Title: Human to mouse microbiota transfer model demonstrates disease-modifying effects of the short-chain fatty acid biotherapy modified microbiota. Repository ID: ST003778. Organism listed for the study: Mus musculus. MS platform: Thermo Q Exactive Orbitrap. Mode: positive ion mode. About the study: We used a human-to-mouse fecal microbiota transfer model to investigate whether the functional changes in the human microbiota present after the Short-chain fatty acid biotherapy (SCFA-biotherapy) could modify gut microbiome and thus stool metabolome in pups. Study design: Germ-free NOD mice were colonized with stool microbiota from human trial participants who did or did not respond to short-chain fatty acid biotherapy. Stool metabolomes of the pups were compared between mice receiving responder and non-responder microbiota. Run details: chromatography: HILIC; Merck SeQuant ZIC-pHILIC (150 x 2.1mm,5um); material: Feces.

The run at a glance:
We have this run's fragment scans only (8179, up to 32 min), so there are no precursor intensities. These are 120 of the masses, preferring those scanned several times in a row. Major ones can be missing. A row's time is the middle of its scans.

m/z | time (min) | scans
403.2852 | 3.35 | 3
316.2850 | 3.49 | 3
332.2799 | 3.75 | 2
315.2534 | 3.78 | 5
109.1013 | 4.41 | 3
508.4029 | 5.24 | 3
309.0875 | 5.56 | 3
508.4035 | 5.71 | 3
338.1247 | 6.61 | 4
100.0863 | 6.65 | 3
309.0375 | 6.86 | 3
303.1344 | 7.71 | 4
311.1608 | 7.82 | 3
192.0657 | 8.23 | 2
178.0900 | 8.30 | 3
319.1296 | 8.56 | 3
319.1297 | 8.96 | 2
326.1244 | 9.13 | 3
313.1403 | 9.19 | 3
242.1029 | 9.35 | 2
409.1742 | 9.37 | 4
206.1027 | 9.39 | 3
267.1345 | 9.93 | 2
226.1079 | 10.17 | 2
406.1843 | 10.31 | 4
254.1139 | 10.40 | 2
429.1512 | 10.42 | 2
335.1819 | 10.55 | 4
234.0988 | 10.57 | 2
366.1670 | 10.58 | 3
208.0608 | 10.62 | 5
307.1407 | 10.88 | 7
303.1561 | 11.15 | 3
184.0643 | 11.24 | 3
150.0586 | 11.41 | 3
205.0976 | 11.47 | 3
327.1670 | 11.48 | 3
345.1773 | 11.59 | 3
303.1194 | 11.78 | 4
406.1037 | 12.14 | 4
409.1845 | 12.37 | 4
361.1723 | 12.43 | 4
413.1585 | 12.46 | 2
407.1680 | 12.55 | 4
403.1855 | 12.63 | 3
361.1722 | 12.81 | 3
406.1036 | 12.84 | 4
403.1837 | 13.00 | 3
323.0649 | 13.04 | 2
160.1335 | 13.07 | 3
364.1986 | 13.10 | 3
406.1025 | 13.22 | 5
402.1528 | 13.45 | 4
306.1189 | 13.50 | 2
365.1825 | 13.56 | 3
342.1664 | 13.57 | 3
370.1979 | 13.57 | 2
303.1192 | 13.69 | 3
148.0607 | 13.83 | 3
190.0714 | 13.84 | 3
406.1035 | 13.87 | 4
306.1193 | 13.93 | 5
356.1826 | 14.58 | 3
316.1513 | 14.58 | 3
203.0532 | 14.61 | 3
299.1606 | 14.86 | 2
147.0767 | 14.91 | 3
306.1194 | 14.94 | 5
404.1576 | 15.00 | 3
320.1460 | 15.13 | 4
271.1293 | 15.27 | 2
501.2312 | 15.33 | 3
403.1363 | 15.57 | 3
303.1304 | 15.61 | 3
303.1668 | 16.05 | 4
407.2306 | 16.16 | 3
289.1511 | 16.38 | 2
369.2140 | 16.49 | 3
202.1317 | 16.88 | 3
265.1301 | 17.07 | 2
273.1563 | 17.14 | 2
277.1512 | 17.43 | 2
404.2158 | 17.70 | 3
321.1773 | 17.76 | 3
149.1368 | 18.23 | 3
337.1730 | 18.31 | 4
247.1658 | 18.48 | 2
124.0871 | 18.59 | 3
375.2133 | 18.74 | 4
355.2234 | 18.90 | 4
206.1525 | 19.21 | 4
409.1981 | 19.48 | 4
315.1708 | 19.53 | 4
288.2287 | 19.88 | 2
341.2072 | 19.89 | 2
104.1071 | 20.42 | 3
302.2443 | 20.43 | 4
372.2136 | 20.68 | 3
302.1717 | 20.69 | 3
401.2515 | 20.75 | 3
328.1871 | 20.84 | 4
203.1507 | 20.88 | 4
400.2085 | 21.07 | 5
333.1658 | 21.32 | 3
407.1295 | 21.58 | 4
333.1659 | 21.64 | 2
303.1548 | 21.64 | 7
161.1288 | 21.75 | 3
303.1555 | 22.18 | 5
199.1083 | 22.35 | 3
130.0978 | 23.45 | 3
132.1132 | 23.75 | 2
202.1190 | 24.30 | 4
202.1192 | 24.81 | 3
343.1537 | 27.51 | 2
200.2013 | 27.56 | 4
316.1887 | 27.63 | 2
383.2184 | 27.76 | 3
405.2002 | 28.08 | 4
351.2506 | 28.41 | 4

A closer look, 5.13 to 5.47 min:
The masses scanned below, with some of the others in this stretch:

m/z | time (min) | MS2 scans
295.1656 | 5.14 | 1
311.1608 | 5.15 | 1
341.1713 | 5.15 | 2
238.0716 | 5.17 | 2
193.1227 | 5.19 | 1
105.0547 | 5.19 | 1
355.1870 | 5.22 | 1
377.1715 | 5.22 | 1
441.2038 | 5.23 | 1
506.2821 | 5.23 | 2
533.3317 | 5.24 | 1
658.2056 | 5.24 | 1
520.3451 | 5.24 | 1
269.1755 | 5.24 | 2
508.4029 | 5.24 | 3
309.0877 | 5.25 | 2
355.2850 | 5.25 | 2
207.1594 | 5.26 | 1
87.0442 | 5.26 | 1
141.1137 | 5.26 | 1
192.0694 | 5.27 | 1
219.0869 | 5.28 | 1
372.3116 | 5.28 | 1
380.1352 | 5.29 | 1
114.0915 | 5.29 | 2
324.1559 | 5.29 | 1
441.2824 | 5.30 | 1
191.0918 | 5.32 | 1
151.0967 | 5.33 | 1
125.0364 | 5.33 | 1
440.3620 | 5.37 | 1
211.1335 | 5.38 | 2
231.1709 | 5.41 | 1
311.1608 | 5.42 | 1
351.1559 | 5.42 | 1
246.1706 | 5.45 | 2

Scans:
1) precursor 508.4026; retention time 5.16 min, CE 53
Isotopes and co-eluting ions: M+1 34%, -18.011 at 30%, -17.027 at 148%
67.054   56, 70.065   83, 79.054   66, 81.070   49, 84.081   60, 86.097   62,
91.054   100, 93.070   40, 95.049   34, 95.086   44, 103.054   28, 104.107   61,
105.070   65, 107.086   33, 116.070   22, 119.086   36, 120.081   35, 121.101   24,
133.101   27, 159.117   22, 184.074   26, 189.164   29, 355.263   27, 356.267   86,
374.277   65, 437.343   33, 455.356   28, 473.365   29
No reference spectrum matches. Formula: undetermined. Precursor loses H2O + NH3 to 473.365. By mass alone: 159.117 C12H15+, 133.101 C10H13+, 121.101 C9H13+, 120.081 C8H10N+, 119.086 C9H11+, 116.070 C5H10NO2+, 107.086 C8H11+, 105.070 C8H9+, 104.107 C5H14NO+, 103.054 C8H7+, 95.086 C7H11+, 95.049 C6H7O+, 93.070 C7H9+, 91.054 C7H7+, 86.097 C5H12N+, 84.081 C5H10N+, 81.070 C6H9+, 79.054 C6H7+, 70.065 C4H8N+, 67.054 C5H7+. Often a marker: 120.081 (phenylalanine immonium), 104.107 (choline), 91.054 (benzyl or tropylium); isomers are possible.

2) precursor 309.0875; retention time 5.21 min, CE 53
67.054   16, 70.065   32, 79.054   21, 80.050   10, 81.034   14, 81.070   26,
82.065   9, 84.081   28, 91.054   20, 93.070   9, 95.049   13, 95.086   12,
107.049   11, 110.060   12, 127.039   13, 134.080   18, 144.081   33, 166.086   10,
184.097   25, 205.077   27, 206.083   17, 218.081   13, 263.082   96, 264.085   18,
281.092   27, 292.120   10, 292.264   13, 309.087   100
Best ion formula, uncertain: C17H13N2O4+. The spectrum may be mixed.
Fragment ions:
m/z 309.087 precursor
m/z 281.092 C16H13N2O3+ loss of CO
m/z 263.082 C16H11N2O2+ loss of CH2O2
m/z 206.083 C14H10N2+•
m/z 205.077 C14H9N2+ loss of C3H4O4
m/z 127.039 C6H7O3+ loss of C11H6N2O
m/z 107.049 C7H7O+
m/z 95.049 C6H7O+
m/z 91.054 C7H7+
m/z 81.034 C5H5O+
m/z 80.050 C5H6N+
m/z 79.054 C6H7+
m/z 67.054 C5H7+

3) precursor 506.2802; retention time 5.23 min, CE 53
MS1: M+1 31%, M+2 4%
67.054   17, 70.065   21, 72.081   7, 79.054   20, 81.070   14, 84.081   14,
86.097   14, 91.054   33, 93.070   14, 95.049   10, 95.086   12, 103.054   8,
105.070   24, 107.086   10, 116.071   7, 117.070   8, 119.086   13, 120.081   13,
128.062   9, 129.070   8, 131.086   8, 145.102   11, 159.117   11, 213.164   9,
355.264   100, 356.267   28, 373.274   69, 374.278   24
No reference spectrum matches. Formula: undetermined. By mass alone: 159.117 C12H15+, 145.102 C11H13+, 131.086 C10H11+, 129.070 C10H9+, 120.081 C8H10N+, 119.086 C9H11+, 117.070 C9H9+, 116.071 C5H10NO2+, 107.086 C8H11+, 105.070 C8H9+, 103.054 C8H7+, 95.086 C7H11+, 95.049 C6H7O+, 93.070 C7H9+, 91.054 C7H7+, 86.097 C5H12N+, 84.081 C5H10N+, 81.070 C6H9+, 79.054 C6H7+, 72.081 C4H10N+, 70.065 C4H8N+, 67.054 C5H7+. Often a marker: 91.054 (benzyl or tropylium), 70.065 (proline immonium); isomers are possible.

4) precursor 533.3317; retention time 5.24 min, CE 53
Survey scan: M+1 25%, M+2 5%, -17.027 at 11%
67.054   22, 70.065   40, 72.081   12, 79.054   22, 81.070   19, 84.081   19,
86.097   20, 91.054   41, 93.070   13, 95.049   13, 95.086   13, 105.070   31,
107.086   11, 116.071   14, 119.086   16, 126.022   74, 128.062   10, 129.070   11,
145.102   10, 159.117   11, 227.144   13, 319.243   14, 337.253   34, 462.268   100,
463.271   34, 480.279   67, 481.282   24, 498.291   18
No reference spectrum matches. Formula: undetermined. By mass alone: 159.117 C12H15+, 145.102 C11H13+, 129.070 C10H9+, 119.086 C9H11+, 116.071 C5H10NO2+, 107.086 C8H11+, 105.070 C8H9+, 95.086 C7H11+, 95.049 C6H7O+, 93.070 C7H9+, 91.054 C7H7+, 86.097 C5H12N+, 84.081 C5H10N+, 81.070 C6H9+, 79.054 C6H7+, 72.081 C4H10N+, 70.065 C4H8N+, 67.054 C5H7+. Often a marker: 91.054 (benzyl or tropylium), 86.097 (leucine or isoleucine immonium), 84.081 (lysine or pipecolate immonium); isomers are possible.

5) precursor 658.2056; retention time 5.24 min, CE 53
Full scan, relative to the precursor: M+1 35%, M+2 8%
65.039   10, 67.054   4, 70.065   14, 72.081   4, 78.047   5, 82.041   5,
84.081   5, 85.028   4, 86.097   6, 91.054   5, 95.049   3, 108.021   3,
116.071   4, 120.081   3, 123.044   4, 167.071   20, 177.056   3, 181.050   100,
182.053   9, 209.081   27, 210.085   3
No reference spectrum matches. Formula: undetermined. By mass alone: 167.071 C9H11O3+, 91.054 C7H7+, 86.097 C5H12N+, 70.065 C4H8N+, 65.039 C5H5+.

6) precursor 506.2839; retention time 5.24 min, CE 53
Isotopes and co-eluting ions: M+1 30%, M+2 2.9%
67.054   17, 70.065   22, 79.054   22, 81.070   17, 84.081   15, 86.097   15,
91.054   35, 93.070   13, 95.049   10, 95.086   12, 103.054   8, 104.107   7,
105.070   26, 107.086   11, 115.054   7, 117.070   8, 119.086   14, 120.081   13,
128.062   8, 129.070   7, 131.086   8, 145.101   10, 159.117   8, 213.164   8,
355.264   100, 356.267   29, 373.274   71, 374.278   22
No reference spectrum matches. Formula: undetermined. By mass alone: 159.117 C12H15+, 145.101 C11H13+, 131.086 C10H11+, 129.070 C10H9+, 120.081 C8H10N+, 119.086 C9H11+, 117.070 C9H9+, 115.054 C9H7+, 107.086 C8H11+, 105.070 C8H9+, 104.107 C5H14NO+, 103.054 C8H7+, 95.086 C7H11+, 95.049 C6H7O+, 93.070 C7H9+, 91.054 C7H7+, 86.097 C5H12N+, 84.081 C5H10N+, 81.070 C6H9+, 79.054 C6H7+, 70.065 C4H8N+, 67.054 C5H7+. Often a marker: 91.054 (benzyl or tropylium), 70.065 (proline immonium); isomers are possible.

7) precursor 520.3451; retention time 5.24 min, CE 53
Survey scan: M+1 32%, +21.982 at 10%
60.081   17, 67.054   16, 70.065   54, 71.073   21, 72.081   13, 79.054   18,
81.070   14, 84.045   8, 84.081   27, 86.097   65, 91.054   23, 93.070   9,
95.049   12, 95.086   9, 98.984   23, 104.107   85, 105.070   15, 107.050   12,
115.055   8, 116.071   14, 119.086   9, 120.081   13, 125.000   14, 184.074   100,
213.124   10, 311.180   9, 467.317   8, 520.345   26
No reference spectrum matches. Formula: undetermined. By mass alone: 120.081 C8H10N+, 119.086 C9H11+, 116.071 C5H10NO2+, 115.055 C9H7+, 107.050 C7H7O+, 105.070 C8H9+, 104.107 C5H14NO+, 95.086 C7H11+, 95.049 C6H7O+, 93.070 C7H9+, 91.054 C7H7+, 86.097 C5H12N+, 84.081 C5H10N+, 84.045 C4H6NO+, 81.070 C6H9+, 79.054 C6H7+, 72.081 C4H10N+, 70.065 C4H8N+, 67.054 C5H7+, 60.081 C3H10N+. Often a marker: 104.107 (choline), 91.054 (benzyl or tropylium), 84.081 (lysine or pipecolate immonium); isomers are possible.

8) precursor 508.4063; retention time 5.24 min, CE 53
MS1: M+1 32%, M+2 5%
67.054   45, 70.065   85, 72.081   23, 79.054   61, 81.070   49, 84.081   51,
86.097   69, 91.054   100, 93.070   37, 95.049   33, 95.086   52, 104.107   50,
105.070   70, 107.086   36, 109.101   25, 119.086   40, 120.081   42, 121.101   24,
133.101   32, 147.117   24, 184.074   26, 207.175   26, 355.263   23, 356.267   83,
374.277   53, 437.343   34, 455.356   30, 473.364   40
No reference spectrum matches. Formula: undetermined. By mass alone: 147.117 C11H15+, 133.101 C10H13+, 121.101 C9H13+, 120.081 C8H10N+, 119.086 C9H11+, 109.101 C8H13+, 107.086 C8H11+, 105.070 C8H9+, 104.107 C5H14NO+, 95.086 C7H11+, 95.049 C6H7O+, 93.070 C7H9+, 91.054 C7H7+, 86.097 C5H12N+, 84.081 C5H10N+, 81.070 C6H9+, 79.054 C6H7+, 72.081 C4H10N+, 70.065 C4H8N+, 67.054 C5H7+. Often a marker: 120.081 (phenylalanine immonium), 104.107 (choline), 91.054 (benzyl or tropylium); isomers are possible.

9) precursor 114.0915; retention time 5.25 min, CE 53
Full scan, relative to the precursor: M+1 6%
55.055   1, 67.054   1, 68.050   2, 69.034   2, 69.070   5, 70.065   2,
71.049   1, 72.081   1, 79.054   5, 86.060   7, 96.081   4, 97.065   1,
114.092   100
The ion is C6H12NO+.
Fragment ions:
m/z 114.092 precursor
m/z 97.065 C6H9O+ loss of NH3
m/z 96.081 C6H10N+ loss of H2O
m/z 86.060 C4H8NO+ loss of C2H4
m/z 79.054 C6H7+ loss of H2O + NH3
m/z 72.081 C4H10N+ loss of C2H2O
m/z 71.049 C4H7O+ loss of C2H5N
m/z 70.065 C4H8N+ loss of C2H4O
m/z 69.070 C5H9+ loss of CH3NO
m/z 69.034 C4H5O+ loss of C2H7N
m/z 68.050 C4H6N+ loss of C2H6O
m/z 67.054 C5H7+ loss of CH5NO
m/z 55.055 C4H7+ loss of C2H5NO

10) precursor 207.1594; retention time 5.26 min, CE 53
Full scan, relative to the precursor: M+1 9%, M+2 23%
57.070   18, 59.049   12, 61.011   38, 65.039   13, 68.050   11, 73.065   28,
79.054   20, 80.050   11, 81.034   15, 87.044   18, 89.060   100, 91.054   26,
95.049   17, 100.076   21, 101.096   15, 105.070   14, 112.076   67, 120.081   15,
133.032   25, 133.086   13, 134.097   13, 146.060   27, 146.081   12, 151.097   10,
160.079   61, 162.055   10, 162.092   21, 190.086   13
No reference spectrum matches. Formula: undetermined. By mass alone: 151.097 C6H15O4+, 134.097 C9H12N+, 133.086 C6H13O3+, 120.081 C8H10N+, 101.096 C6H13O+, 89.060 C4H9O2+, 80.050 C5H6N+, 73.065 C4H9O+, 68.050 C4H6N+, 59.049 C3H7O+, 57.070 C4H9+. Often a marker: 89.060 (polyethylene glycol unit); isomers are possible.

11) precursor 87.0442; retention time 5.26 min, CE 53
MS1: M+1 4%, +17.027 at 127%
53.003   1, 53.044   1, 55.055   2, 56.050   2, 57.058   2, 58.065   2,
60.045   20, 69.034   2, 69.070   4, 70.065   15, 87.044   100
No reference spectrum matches. Formula: undetermined. By mass alone: 69.034 C4H5O+, 55.055 C4H7+.

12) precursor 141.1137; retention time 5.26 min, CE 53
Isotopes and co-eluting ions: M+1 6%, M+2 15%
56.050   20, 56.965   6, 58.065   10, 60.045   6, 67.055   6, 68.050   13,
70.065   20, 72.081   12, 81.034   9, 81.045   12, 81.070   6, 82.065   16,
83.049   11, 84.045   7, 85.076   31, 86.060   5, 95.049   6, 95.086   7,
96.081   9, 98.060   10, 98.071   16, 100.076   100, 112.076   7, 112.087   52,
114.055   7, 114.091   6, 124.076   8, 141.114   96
The ion is C6H13N4+.
Fragment ions:
m/z 141.114 precursor
m/z 112.087 C5H10N3+ loss of CH3N
m/z 98.071 C4H8N3+ loss of C2H5N
m/z 85.076 C4H9N2+ loss of C2H4N2
m/z 82.065 C5H8N+ loss of CH5N3
m/z 81.045 C4H5N2+ loss of C2H8N2
m/z 72.081 C4H10N+ loss of C2H3N3
m/z 70.065 C4H8N+ loss of C2H5N3
m/z 68.050 C4H6N+ loss of C2H7N3
m/z 58.065 C3H8N+ loss of C3H5N3
m/z 56.050 C3H6N+ loss of C3H7N3

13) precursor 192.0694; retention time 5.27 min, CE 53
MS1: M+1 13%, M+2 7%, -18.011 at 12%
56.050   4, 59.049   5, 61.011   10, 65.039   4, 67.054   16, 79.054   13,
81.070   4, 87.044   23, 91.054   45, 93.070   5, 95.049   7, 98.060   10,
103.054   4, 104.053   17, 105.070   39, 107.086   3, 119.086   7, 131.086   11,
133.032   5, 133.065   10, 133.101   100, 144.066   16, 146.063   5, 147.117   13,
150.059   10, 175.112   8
Best ion formula, uncertain: C7H14NO3S+. This spectrum alone may not be enough to confirm it. Some main peaks are unassigned, so the spectrum may be mixed.

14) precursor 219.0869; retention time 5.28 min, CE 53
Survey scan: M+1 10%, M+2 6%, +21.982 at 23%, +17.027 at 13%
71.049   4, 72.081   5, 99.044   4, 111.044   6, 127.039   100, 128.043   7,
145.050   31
Likely formula C9H14O6 ([M+H]+, ion C9H15O6+).
Fragment ions:
m/z 145.050 C6H9O4+ loss of C3H6O2
m/z 127.039 C6H7O3+ loss of C3H8O3
m/z 111.044 C6H7O2+ loss of C3H8O4
m/z 99.044 C5H7O2+ loss of C4H8O4
m/z 71.049 C4H7O+ loss of C5H8O5

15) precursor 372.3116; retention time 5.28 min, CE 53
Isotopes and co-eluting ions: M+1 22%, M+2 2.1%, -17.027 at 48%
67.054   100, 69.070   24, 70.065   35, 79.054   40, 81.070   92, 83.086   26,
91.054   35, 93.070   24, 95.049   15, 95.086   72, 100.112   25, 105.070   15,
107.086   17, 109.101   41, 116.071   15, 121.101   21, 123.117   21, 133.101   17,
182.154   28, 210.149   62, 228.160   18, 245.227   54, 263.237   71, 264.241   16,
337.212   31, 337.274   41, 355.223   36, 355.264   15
The ion is C21H42NO4+.
Fragment ions:
m/z 337.274 C21H37O3+ loss of H2O + NH3
m/z 263.237 C18H31O+
m/z 245.227 C18H29+
m/z 228.160 C12H22NO3+ loss of C9H20O
m/z 182.154 C11H20NO+ loss of C10H22O3
m/z 133.101 C10H13+
m/z 123.117 C9H15+
m/z 121.101 C9H13+
m/z 109.101 C8H13+
m/z 107.086 C8H11+
m/z 105.070 C8H9+
m/z 95.086 C7H11+
m/z 95.049 C6H7O+
m/z 93.070 C7H9+
m/z 91.054 C7H7+
m/z 83.086 C6H11+
m/z 81.070 C6H9+
m/z 79.054 C6H7+
m/z 69.070 C5H9+
m/z 67.054 C5H7+

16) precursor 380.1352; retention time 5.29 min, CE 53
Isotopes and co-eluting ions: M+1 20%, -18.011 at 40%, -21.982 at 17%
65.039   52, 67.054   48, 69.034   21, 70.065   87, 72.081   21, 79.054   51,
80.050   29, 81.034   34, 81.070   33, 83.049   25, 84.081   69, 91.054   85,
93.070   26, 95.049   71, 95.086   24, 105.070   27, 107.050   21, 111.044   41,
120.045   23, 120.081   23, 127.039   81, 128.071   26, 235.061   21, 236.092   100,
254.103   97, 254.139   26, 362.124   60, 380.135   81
Best ion formula, uncertain: C18H22NO8+.
Fragment ions:
m/z 380.135 precursor
m/z 362.124 C18H20NO7+ loss of H2O
m/z 254.103 C12H16NO5+ loss of C6H6O3
m/z 236.092 C12H14NO4+ loss of C6H8O4
m/z 235.061 C12H11O5+ loss of C6H11NO3
m/z 128.071 C6H10NO2+
m/z 127.039 C6H7O3+
m/z 120.081 C8H10N+
m/z 120.045 C7H6NO+
m/z 111.044 C6H7O2+
m/z 107.050 C7H7O+
m/z 105.070 C8H9+
m/z 95.086 C7H11+
m/z 95.049 C6H7O+
m/z 93.070 C7H9+
m/z 91.054 C7H7+
m/z 84.081 C5H10N+
m/z 83.049 C5H7O+
m/z 81.070 C6H9+
m/z 81.034 C5H5O+
m/z 80.050 C5H6N+
m/z 79.054 C6H7+
m/z 72.081 C4H10N+
m/z 70.065 C4H8N+
m/z 69.034 C4H5O+
m/z 67.054 C5H7+
m/z 65.039 C5H5+

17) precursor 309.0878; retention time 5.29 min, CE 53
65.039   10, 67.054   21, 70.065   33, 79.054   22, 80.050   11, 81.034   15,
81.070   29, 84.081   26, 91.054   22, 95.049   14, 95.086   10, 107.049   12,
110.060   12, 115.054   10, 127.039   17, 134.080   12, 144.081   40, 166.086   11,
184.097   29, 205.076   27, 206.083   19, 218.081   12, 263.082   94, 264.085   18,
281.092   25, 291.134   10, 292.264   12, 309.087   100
Likely formula C17H12N2O4 ([M+H]+, ion C17H13N2O4+).
Fragment ions:
m/z 309.087 precursor
m/z 281.092 C16H13N2O3+ loss of CO
m/z 263.082 C16H11N2O2+ loss of CH2O2
m/z 206.083 C14H10N2+•
m/z 205.076 C14H9N2+ loss of C3H4O4
m/z 127.039 C6H7O3+ loss of C11H6N2O
m/z 115.054 C9H7+ loss of C8H6N2O4
m/z 107.049 C7H7O+
m/z 95.049 C6H7O+
m/z 91.054 C7H7+
m/z 81.034 C5H5O+
m/z 80.050 C5H6N+
m/z 79.054 C6H7+
m/z 67.054 C5H7+
m/z 65.039 C5H5+
Ranked candidates for C17H12N2O4 [M+H]+:
Flazin, O=C(O)c1cc2c([nH]c3ccccc32)c(-c2ccc(CO)o2)n1: 16%
something else: 84%

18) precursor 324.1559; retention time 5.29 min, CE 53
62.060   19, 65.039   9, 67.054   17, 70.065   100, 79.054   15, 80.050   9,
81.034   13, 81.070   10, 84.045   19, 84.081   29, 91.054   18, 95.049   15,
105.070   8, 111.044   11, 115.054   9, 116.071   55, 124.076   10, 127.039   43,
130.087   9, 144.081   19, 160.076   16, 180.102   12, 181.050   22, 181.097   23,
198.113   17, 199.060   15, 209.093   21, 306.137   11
Likely formula C15H21N3O5 ([M+H]+, ion C15H22N3O5+). The spectrum may be mixed.
Fragment ions:
m/z 209.093 C10H13N2O3+ loss of C5H9NO2
m/z 199.060 C9H11O5+ loss of C6H11N3
m/z 198.113 C10H16NO3+ loss of C5H6N2O2
m/z 181.097 C9H13N2O2+ loss of C6H9NO3
m/z 181.050 C9H9O4+ loss of C6H13N3O
m/z 180.102 C10H14NO2+ loss of C5H8N2O3
m/z 160.076 C10H10NO+ loss of C5H12N2O4
m/z 144.081 C10H10N+ loss of C5H12N2O5
m/z 130.087 C6H12NO2+ loss of C9H10N2O3
m/z 127.039 C6H7O3+ loss of C9H15N3O2
m/z 124.076 C7H10NO+
m/z 116.071 C5H10NO2+
m/z 115.054 C9H7+
m/z 111.044 C6H7O2+
m/z 105.070 C8H9+
m/z 95.049 C6H7O+
m/z 91.054 C7H7+
m/z 84.081 C5H10N+
m/z 84.045 C4H6NO+
m/z 81.070 C6H9+
m/z 81.034 C5H5O+
m/z 80.050 C5H6N+
m/z 79.054 C6H7+
m/z 70.065 C4H8N+
m/z 67.054 C5H7+
m/z 65.039 C5H5+
m/z 62.060 C2H8NO+
Ranked candidates for C15H21N3O5 [M+H]+:
O=C1CCC(C(=O)N2CCCC2C(=O)N2CCCC2C(=O)O)N1 (in silico): 15%
something else: 85%

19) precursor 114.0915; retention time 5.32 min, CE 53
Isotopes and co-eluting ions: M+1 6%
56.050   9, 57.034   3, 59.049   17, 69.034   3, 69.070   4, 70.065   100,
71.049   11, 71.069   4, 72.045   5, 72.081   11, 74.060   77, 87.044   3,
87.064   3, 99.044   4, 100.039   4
Likely formula C6H11NO ([M+H]+, ion C6H12NO+).
Fragment ions:
m/z 74.060 C3H8NO+ loss of C3H4
m/z 72.081 C4H10N+ loss of C2H2O
m/z 72.045 C3H6NO+ loss of C3H6
m/z 71.049 C4H7O+ loss of C2H5N
m/z 70.065 C4H8N+ loss of C2H4O
m/z 59.049 C3H7O+ loss of C3H5N
m/z 56.050 C3H6N+ loss of C3H6O
Ranked candidates for C6H11NO [M+H]+:
2,4,5-trimethyl-2,5-dihydro-1,3-oxazole, CC1=NC(C)OC1C: 17%
something else: 83%

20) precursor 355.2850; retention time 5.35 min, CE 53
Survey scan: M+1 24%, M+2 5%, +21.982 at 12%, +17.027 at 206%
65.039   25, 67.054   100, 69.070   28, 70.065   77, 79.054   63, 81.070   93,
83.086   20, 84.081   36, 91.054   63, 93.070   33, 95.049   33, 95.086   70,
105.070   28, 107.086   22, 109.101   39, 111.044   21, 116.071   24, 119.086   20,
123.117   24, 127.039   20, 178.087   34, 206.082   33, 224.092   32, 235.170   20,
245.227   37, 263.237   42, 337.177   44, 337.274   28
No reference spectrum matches. Formula: undetermined. Precursor loses H2O to 337.274. By mass alone: 127.039 C6H7O3+, 123.117 C9H15+, 119.086 C9H11+, 116.071 C5H10NO2+, 111.044 C6H7O2+, 109.101 C8H13+, 107.086 C8H11+, 105.070 C8H9+, 95.086 C7H11+, 95.049 C6H7O+, 93.070 C7H9+, 91.054 C7H7+, 84.081 C5H10N+, 83.086 C6H11+, 81.070 C6H9+, 79.054 C6H7+, 70.065 C4H8N+, 69.070 C5H9+, 67.054 C5H7+, 65.039 C5H5+. Often a marker: 91.054 (benzyl or tropylium), 84.081 (lysine or pipecolate immonium), 70.065 (proline immonium); isomers are possible.

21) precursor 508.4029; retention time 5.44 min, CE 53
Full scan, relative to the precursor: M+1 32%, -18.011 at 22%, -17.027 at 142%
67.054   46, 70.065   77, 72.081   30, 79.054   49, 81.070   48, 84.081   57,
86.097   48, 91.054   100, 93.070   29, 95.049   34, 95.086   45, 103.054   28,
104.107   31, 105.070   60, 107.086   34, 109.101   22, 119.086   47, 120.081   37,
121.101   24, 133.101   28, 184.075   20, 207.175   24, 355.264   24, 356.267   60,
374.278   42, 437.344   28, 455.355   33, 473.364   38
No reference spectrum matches. Formula: undetermined. By mass alone: 133.101 C10H13+, 121.101 C9H13+, 120.081 C8H10N+, 119.086 C9H11+, 109.101 C8H13+, 107.086 C8H11+, 105.070 C8H9+, 104.107 C5H14NO+, 103.054 C8H7+, 95.086 C7H11+, 95.049 C6H7O+, 93.070 C7H9+, 91.054 C7H7+, 86.097 C5H12N+, 84.081 C5H10N+, 81.070 C6H9+, 79.054 C6H7+, 72.081 C4H10N+, 70.065 C4H8N+, 67.054 C5H7+. Often a marker: 120.081 (phenylalanine immonium), 104.107 (choline), 91.054 (benzyl or tropylium); isomers are possible.

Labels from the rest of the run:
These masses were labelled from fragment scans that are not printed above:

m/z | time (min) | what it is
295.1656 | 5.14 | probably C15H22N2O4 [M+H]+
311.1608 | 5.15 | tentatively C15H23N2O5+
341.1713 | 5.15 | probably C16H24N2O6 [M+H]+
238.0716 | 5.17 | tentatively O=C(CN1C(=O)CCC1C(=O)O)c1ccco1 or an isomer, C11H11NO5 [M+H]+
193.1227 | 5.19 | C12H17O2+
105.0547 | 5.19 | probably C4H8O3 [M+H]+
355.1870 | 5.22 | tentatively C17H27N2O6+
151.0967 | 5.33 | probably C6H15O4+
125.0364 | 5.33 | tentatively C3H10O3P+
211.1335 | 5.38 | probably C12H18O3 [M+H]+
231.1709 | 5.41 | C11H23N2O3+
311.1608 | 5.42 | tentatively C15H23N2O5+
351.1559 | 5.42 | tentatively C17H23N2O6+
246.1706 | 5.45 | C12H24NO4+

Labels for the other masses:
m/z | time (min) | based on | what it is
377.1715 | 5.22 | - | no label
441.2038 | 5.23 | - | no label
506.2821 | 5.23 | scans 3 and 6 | no label
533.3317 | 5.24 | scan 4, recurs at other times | no label (perhaps background, or a peak's tail)
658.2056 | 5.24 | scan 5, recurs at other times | no label (perhaps background, or a peak's tail)
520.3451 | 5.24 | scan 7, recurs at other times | no label (perhaps background, or a peak's tail)
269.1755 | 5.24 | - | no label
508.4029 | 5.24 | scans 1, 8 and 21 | no label
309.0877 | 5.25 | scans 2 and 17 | probably C17H12N2O4 [M+H]+
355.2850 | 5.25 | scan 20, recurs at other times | no label (perhaps background, or a peak's tail)
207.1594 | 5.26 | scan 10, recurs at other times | no label (perhaps background, or a peak's tail)
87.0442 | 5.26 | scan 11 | no label
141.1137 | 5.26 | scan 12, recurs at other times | C6H13N4+ (perhaps background, or a peak's tail)
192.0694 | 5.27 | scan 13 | tentatively C7H14NO3S+ (the spectrum may be mixed)
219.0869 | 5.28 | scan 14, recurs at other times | probably C9H14O6 [M+H]+ (perhaps background, or a peak's tail)
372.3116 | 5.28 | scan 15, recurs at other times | C21H42NO4+ (perhaps background, or a peak's tail)
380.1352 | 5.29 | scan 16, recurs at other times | tentatively C18H22NO8+ (perhaps background, or a peak's tail)
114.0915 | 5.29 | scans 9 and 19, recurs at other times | probably C6H11NO [M+H]+ (perhaps background, or a peak's tail)
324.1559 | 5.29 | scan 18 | probably C15H21N3O5 [M+H]+ (the spectrum may be mixed)
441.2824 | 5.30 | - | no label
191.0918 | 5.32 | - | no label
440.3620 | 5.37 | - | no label